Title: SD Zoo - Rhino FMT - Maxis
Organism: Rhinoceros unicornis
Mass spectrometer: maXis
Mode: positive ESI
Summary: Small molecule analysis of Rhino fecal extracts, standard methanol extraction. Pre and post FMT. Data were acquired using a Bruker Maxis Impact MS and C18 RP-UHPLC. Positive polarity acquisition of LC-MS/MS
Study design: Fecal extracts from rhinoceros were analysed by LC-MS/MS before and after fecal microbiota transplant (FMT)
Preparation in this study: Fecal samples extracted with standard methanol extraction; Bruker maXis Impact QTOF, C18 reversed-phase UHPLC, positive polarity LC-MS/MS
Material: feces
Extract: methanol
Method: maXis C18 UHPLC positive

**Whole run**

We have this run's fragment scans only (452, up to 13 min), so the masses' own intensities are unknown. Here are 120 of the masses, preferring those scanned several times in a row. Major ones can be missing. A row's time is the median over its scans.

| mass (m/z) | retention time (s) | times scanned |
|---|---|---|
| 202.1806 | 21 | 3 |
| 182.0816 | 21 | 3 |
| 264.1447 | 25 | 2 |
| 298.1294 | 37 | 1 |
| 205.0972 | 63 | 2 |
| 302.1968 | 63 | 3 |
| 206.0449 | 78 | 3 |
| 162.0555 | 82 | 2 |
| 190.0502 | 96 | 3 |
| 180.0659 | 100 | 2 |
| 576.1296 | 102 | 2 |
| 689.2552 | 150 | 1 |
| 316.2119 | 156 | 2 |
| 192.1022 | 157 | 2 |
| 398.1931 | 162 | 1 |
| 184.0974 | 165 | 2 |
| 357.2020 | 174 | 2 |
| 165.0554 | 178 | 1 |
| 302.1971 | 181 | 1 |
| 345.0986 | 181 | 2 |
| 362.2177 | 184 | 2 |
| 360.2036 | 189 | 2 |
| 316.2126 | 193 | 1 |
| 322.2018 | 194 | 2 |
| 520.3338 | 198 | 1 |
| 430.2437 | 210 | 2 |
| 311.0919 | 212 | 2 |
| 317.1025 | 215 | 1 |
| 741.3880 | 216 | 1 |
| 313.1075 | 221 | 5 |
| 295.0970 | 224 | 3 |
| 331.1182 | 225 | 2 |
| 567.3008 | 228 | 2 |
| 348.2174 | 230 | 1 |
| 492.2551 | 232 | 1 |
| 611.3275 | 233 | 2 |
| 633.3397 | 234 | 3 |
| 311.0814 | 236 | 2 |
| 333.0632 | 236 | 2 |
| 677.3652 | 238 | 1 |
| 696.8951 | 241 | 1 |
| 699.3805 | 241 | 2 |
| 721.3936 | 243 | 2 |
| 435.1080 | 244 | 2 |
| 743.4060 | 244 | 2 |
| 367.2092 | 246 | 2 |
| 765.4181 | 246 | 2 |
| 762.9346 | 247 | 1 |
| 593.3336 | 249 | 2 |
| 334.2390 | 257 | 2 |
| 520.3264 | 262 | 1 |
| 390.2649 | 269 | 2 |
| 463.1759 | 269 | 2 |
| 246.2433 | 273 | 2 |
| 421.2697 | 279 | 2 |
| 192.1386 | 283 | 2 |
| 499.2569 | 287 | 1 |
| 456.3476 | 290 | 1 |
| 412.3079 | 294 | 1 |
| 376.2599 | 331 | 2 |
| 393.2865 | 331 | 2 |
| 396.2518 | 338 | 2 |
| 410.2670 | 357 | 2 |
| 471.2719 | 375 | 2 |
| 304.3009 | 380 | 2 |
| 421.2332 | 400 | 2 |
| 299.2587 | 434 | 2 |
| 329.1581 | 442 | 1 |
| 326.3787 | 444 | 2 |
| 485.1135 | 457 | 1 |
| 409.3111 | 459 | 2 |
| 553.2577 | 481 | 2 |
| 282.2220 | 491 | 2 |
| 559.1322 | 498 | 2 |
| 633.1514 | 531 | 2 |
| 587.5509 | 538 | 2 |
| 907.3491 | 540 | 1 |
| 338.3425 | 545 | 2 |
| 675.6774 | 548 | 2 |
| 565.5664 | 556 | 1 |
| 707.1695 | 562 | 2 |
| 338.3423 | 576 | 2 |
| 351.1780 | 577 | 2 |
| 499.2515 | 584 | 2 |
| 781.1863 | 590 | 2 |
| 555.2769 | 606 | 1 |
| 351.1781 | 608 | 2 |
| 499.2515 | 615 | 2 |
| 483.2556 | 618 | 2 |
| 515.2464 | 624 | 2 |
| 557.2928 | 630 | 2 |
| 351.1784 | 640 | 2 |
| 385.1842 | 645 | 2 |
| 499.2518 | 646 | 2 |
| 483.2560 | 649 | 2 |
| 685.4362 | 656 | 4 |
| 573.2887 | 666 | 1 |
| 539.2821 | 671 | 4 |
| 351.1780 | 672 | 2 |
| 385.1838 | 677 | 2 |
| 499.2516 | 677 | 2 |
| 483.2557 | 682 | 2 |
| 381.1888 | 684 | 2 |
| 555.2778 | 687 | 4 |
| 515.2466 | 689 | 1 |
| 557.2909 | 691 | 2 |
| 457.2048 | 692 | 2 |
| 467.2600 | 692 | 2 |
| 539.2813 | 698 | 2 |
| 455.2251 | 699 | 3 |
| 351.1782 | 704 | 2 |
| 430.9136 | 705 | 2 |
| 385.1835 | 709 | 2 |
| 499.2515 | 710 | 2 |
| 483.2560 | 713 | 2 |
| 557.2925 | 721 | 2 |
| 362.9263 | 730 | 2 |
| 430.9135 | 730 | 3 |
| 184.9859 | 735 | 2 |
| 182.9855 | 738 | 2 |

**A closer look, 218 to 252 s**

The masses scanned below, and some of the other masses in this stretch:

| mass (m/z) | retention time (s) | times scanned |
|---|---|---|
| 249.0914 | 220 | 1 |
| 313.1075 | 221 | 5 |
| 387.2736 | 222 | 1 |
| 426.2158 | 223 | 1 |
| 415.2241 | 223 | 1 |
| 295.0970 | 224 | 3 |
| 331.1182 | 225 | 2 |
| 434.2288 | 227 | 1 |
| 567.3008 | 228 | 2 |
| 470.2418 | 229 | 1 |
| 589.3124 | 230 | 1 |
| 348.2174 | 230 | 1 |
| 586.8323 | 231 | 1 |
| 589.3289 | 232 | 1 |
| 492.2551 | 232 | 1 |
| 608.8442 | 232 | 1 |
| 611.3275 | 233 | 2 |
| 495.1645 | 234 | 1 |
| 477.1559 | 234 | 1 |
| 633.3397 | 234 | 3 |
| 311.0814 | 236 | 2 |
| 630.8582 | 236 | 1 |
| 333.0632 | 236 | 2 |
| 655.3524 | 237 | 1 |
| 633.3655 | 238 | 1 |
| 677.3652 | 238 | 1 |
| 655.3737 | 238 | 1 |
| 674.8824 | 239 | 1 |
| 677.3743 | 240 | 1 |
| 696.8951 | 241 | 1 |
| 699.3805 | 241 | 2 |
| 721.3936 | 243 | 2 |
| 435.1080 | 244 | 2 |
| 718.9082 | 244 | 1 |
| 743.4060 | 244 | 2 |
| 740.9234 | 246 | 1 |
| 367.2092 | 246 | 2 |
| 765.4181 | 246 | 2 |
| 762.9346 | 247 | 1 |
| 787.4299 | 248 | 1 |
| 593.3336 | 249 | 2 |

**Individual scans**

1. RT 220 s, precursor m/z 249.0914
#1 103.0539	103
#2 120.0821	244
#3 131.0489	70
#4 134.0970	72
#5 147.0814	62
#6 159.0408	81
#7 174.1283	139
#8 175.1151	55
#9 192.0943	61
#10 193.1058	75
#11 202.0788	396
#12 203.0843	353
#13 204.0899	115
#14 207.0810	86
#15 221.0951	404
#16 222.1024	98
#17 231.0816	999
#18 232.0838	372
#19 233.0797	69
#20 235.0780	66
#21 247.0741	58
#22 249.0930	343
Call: Losses from the precursor: H2O to 231.0816. Low-mass fragments fit 174.1283 C12H16N+, 134.0970 C9H12N+, 120.0821 C8H10N+, 103.0539 C8H7+. Candidate ion formulas, none certain: C9H17N2O4S+ 0.22. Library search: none.

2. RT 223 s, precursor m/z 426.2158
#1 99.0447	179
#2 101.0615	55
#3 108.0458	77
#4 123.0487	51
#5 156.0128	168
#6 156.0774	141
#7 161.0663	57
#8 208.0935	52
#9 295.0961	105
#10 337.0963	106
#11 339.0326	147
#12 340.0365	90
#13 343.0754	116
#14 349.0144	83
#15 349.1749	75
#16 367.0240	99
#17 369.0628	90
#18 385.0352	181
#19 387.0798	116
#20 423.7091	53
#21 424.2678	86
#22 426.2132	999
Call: Low-mass fragments fit 108.0458 C6H6NO+, 99.0447 C5H7O2+. Formula: undetermined. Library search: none.

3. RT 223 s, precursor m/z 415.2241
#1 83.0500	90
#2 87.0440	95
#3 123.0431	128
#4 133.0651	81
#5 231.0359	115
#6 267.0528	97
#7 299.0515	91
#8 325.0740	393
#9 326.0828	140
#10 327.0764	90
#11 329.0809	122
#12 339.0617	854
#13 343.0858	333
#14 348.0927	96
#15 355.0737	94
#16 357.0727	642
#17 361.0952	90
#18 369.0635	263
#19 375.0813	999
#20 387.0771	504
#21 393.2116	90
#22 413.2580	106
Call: Low-mass fragments fit 87.0440 C4H7O2+, 83.0500 C5H7O+. Formula: undetermined. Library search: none.

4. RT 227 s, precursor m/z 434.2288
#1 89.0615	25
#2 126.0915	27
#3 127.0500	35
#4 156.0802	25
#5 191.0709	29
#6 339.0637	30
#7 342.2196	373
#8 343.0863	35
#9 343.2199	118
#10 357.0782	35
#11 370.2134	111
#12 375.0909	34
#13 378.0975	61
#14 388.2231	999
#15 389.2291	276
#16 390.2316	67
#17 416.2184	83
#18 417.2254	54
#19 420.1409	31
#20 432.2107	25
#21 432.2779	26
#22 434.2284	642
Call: Losses from the precursor: CH2O2 to 388.2231, CH2O2 + H2O to 370.2134. Ion formula probably C22H32N3O6+. This scan alone may not settle the call. Confidence 0.73.

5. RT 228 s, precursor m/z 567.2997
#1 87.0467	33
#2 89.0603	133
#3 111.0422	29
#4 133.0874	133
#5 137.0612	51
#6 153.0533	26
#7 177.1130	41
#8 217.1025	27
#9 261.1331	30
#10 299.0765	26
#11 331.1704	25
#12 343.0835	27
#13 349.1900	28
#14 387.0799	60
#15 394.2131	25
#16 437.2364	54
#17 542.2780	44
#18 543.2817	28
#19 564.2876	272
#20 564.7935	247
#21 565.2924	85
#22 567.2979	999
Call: Low-mass fragments fit 133.0874 C6H13O3+, 89.0603 C4H9O2+. Formula: undetermined. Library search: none.

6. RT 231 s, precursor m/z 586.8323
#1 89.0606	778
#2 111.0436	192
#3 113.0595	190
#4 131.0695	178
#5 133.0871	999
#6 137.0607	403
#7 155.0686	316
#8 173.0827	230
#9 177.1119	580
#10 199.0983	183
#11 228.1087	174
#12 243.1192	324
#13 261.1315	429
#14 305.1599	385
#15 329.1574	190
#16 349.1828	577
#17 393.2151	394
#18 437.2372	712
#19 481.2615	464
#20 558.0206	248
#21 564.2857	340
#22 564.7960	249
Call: Low-mass fragments fit 133.0871 C6H13O3+, 89.0606 C4H9O2+. Formula: undetermined. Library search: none.

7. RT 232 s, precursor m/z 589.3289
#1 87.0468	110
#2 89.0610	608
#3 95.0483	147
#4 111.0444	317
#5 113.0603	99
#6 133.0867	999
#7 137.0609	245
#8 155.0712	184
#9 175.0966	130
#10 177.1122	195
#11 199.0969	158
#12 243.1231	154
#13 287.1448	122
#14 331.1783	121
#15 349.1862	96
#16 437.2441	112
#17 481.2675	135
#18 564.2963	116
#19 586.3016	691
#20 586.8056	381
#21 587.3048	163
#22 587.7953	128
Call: Low-mass fragments fit 155.0712 C8H11O3+, 133.0867 C6H13O3+, 89.0610 C4H9O2+. Formula: undetermined. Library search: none.

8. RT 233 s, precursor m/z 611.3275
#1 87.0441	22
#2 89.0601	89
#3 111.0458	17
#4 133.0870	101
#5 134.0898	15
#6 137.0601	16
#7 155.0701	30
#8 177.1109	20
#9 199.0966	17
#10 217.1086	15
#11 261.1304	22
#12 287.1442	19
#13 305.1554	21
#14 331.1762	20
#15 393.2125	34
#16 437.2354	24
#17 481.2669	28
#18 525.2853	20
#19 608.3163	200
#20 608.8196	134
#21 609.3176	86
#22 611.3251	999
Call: Low-mass fragments fit 133.0870 C6H13O3+, 89.0601 C4H9O2+, 87.0441 C4H7O2+. Formula: undetermined. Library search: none.

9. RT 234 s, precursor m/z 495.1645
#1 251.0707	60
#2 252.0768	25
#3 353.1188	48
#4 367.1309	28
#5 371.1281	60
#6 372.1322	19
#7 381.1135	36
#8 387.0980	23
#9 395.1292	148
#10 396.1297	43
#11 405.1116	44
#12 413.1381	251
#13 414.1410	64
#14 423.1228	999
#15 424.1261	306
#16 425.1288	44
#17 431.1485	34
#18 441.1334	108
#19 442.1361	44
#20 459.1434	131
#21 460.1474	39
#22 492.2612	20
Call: Losses from the precursor: 2 H2O to 459.1434, 3 H2O to 441.1334. Ion formula probably C27H27O9+. Confidence 0.52.

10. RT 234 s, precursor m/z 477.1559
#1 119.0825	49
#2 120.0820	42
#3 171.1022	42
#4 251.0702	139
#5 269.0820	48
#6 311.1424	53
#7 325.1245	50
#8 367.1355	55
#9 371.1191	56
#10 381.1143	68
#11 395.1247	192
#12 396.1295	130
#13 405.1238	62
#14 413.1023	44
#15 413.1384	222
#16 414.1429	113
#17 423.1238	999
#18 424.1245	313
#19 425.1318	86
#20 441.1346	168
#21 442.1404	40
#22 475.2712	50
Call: Losses from the precursor: 2 H2O to 441.1346, 3 H2O to 423.1238. Ion C27H25O8+, likely [M+H]+ of C27H24O8; structure open. Confidence 0.85.

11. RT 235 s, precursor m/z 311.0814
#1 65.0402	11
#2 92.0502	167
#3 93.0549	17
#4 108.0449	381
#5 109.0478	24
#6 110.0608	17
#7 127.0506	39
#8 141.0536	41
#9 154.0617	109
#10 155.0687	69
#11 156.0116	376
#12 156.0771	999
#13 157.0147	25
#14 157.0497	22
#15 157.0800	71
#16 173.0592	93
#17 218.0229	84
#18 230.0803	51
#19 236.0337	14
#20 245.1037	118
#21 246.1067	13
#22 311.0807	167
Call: Likely Sulfadimethoxine, COc1cc(NS(=O)(=O)c2ccc(N)cc2)nc(OC)n1 (C12H14N4O4S, [M+H]+). Confidence 0.79. Likely class: Benzene and substituted derivatives.
Structure candidates for C12H14N4O4S [M+H]+, most likely first: 79% Sulfadimethoxine, COc1cc(NS(=O)(=O)c2ccc(N)cc2)nc(OC)n1; 9% sulphamoprine, COc1cc(OC)nc(NS(=O)(=O)c2ccc(N)cc2)n1; 5% Sulfadoxine, COc1ncnc(NS(=O)(=O)c2ccc(N)cc2)c1OC; 7% something else

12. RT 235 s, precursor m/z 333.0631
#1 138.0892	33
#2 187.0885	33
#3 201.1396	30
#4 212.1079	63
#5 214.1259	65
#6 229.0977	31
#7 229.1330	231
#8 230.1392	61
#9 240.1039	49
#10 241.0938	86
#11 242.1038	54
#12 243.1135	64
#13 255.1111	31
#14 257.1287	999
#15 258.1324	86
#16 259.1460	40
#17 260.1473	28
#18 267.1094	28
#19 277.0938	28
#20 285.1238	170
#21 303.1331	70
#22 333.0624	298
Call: Comes out with scan 11, and together they fit one molecule, C12H14N4O4S, as [M+H]+ there and [M+Na]+ here. The ion is then C12H14N4NaO4S+.

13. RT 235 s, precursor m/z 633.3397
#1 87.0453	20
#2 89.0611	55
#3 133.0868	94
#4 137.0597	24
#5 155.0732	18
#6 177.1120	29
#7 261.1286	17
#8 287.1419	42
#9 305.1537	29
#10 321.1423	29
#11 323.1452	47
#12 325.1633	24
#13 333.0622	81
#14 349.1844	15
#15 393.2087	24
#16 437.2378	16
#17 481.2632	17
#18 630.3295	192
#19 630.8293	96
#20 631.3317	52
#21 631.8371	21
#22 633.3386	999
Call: Low-mass fragments fit 133.0868 C6H13O3+, 89.0611 C4H9O2+, 87.0453 C4H7O2+. Formula: undetermined. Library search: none.

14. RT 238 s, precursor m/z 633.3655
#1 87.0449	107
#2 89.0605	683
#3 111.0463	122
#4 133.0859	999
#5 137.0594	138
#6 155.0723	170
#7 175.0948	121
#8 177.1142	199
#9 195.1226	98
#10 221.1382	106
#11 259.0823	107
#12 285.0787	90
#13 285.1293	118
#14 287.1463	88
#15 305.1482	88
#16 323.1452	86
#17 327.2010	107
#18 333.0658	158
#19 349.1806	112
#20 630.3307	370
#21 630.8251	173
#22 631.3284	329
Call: Low-mass fragments fit 89.0605 C4H9O2+, 87.0449 C4H7O2+. Formula: undetermined. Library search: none.

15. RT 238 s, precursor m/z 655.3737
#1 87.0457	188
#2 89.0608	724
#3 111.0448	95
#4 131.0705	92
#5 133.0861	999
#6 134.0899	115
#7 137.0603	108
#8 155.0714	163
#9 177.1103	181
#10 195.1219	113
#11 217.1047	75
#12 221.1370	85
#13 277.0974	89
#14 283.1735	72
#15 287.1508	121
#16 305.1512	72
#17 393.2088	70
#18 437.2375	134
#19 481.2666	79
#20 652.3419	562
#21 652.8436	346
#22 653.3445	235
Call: Low-mass fragments fit 155.0714 C8H11O3+, 111.0448 C6H7O2+, 89.0608 C4H9O2+. Formula: undetermined. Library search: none.

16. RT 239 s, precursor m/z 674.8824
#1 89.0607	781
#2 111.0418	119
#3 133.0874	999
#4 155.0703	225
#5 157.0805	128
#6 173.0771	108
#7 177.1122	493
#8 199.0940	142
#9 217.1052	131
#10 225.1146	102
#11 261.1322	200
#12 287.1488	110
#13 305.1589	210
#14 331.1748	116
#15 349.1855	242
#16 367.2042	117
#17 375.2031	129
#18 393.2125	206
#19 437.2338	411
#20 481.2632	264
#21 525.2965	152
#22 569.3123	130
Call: Low-mass fragments fit 133.0874 C6H13O3+, 89.0607 C4H9O2+. Formula: undetermined. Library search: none.

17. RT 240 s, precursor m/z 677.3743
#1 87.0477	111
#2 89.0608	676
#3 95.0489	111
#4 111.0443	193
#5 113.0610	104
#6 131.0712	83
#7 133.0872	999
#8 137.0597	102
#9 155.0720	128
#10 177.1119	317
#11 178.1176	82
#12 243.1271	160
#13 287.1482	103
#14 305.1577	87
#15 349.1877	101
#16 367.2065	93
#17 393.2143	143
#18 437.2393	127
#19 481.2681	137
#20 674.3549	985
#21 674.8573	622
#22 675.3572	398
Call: Low-mass fragments fit 155.0720 C8H11O3+, 133.0872 C6H13O3+, 131.0712 C6H11O3+, 113.0610 C6H9O2+, 89.0608 C4H9O2+. Formula: undetermined. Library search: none.

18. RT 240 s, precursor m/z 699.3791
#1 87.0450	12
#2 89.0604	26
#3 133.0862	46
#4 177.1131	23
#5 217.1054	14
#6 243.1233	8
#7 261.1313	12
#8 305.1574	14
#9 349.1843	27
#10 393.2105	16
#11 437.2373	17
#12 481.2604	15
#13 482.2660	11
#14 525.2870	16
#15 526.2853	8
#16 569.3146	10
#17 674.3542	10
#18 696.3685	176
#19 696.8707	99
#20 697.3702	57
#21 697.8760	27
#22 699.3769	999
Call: Low-mass fragments fit 89.0604 C4H9O2+, 87.0450 C4H7O2+. Formula: undetermined. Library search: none.

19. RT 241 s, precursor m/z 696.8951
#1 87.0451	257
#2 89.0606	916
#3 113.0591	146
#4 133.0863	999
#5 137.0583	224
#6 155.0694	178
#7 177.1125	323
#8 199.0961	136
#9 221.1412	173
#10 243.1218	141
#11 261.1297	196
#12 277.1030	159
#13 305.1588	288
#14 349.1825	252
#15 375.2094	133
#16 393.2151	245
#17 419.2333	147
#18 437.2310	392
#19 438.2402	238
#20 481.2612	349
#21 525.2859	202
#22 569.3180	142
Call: Low-mass fragments fit 89.0606 C4H9O2+, 87.0451 C4H7O2+. Formula: undetermined. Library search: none.

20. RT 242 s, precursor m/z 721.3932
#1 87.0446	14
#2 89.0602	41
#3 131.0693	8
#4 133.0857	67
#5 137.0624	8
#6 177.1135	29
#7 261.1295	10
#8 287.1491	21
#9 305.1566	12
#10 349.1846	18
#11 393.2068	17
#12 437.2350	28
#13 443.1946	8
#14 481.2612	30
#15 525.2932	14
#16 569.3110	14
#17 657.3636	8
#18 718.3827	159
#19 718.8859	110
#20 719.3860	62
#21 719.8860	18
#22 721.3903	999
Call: Low-mass fragments fit 89.0602 C4H9O2+, 87.0446 C4H7O2+. Formula: undetermined. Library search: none.

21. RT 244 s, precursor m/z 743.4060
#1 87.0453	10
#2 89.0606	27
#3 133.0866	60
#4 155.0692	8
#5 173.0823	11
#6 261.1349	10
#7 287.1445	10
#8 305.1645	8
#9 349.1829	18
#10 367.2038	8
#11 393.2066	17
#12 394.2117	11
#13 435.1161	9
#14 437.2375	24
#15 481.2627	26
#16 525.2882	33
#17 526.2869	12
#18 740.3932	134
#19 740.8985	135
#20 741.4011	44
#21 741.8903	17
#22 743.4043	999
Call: Low-mass fragments fit 89.0606 C4H9O2+, 87.0453 C4H7O2+. Formula: undetermined. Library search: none.

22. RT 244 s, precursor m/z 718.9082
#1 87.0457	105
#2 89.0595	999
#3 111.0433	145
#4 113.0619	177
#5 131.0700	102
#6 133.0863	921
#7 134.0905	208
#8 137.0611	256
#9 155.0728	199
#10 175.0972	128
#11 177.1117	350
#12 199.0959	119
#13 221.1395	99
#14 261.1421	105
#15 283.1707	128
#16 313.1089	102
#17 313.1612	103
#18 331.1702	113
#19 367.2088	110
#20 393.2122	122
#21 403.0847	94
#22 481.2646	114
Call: Low-mass fragments fit 89.0595 C4H9O2+. Formula: undetermined. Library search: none.

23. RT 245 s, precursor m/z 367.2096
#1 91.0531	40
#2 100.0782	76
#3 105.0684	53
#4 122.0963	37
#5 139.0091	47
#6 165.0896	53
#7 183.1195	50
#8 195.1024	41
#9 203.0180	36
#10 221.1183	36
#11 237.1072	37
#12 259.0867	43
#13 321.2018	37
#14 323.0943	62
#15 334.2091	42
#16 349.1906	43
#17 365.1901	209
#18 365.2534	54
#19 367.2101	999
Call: Ion formula probably C18H32NaO6+. This scan alone may not settle the call.

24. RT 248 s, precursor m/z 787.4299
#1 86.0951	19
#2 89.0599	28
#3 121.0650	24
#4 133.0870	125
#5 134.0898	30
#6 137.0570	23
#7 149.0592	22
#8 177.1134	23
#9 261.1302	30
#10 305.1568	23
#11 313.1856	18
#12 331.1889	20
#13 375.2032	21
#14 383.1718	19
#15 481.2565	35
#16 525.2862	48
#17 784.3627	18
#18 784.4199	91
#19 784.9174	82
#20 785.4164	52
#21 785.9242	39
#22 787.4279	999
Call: Low-mass fragments fit 133.0870 C6H13O3+, 89.0599 C4H9O2+. Formula: undetermined. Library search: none.

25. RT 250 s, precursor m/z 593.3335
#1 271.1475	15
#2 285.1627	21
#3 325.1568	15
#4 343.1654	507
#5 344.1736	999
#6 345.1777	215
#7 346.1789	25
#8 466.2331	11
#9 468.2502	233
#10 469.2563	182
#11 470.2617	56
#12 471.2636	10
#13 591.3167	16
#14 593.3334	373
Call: Ion C33H45N4O6+, likely [M+H]+ of C33H44N4O6; structure open. Confidence 0.73. Likely class: Tetrapyrroles and derivatives.
Structure candidates for C33H44N4O6 [M+H]+, most likely first: 16% CCC1=C(C)C(Cc2[nH]c(C=C3N=C(CC4NC(=O)C(C)C4CC)C(C)=C3CCC(=O)O)c(CCC(=O)O)c2C)NC1=O (in silico); 84% something else

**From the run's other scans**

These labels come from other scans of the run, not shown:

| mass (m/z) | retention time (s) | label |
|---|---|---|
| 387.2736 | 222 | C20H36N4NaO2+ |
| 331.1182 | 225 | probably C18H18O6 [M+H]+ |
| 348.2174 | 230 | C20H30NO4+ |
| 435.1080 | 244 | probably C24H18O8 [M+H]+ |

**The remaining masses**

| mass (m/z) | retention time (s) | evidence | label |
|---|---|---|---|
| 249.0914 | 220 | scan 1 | unknown |
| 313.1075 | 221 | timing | probably [M+H-H2O]+ of the molecule that gives 331.1182 (C18H18O6) |
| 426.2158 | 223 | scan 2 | unknown |
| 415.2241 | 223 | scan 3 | unknown |
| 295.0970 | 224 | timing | probably [M+H-2H2O]+ of the molecule that gives 331.1182 (C18H18O6) |
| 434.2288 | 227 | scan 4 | tentatively C22H32N3O6+ |
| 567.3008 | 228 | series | likely an ethoxylated polymer, one of a series with steps of C2H4O |
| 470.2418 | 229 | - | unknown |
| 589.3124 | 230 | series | likely an ethoxylated polymer, one of a series with steps of C2H4O |
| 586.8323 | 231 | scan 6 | unknown |
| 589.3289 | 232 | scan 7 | unknown |
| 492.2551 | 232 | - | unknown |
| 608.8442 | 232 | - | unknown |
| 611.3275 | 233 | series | likely an ethoxylated polymer, one of a series with steps of C2H4O |
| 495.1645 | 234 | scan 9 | tentatively C27H27O9+ |
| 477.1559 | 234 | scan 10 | probably C27H24O8 [M+H]+ |
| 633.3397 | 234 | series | likely an ethoxylated polymer, one of a series with steps of C2H4O |
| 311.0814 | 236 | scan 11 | likely Sulfadimethoxine, C12H14N4O4S [M+H]+, often an added standard |
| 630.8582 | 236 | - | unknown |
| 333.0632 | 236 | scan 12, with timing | probably [M+Na]+ of the molecule that gives 311.0814 (likely Sulfadimethoxine), often an added standard |
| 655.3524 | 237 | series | likely an ethoxylated polymer, one of a series with steps of C2H4O |
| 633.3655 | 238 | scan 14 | unknown |
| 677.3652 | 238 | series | likely an ethoxylated polymer, one of a series with steps of C2H4O |
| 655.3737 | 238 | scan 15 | unknown |
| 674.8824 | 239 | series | likely an ethoxylated polymer, one of a series with steps of C2H4O |
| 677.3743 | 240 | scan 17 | unknown |
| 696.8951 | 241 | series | likely an ethoxylated polymer, one of a series with steps of C2H4O |
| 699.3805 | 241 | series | likely an ethoxylated polymer, one of a series with steps of C2H4O |
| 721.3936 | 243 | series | likely an ethoxylated polymer, one of a series with steps of C2H4O |
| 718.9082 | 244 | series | likely an ethoxylated polymer, one of a series with steps of C2H4O |
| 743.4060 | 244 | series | likely an ethoxylated polymer, one of a series with steps of C2H4O |
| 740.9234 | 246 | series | likely an ethoxylated polymer, one of a series with steps of C2H4O |
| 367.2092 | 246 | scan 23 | tentatively C18H32NaO6+ |
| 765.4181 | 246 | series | likely an ethoxylated polymer, one of a series with steps of C2H4O |
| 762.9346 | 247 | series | likely an ethoxylated polymer, one of a series with steps of C2H4O |
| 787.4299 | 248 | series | likely an ethoxylated polymer, one of a series with steps of C2H4O |
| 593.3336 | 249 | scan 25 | probably C33H44N4O6 [M+H]+ |

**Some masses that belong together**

- At 225 s, 3 masses probably come from one molecule, C18H18O6: 331.1182 [M+H]+, 313.1075 [M+H-H2O]+ and 295.0970 [M+H-2H2O]+.
- At 236 s, 2 masses probably come from one molecule, likely Sulfadimethoxine (C12H14N4O4S), often an added standard: 311.0814 [M+H]+ and 333.0632 [M+Na]+.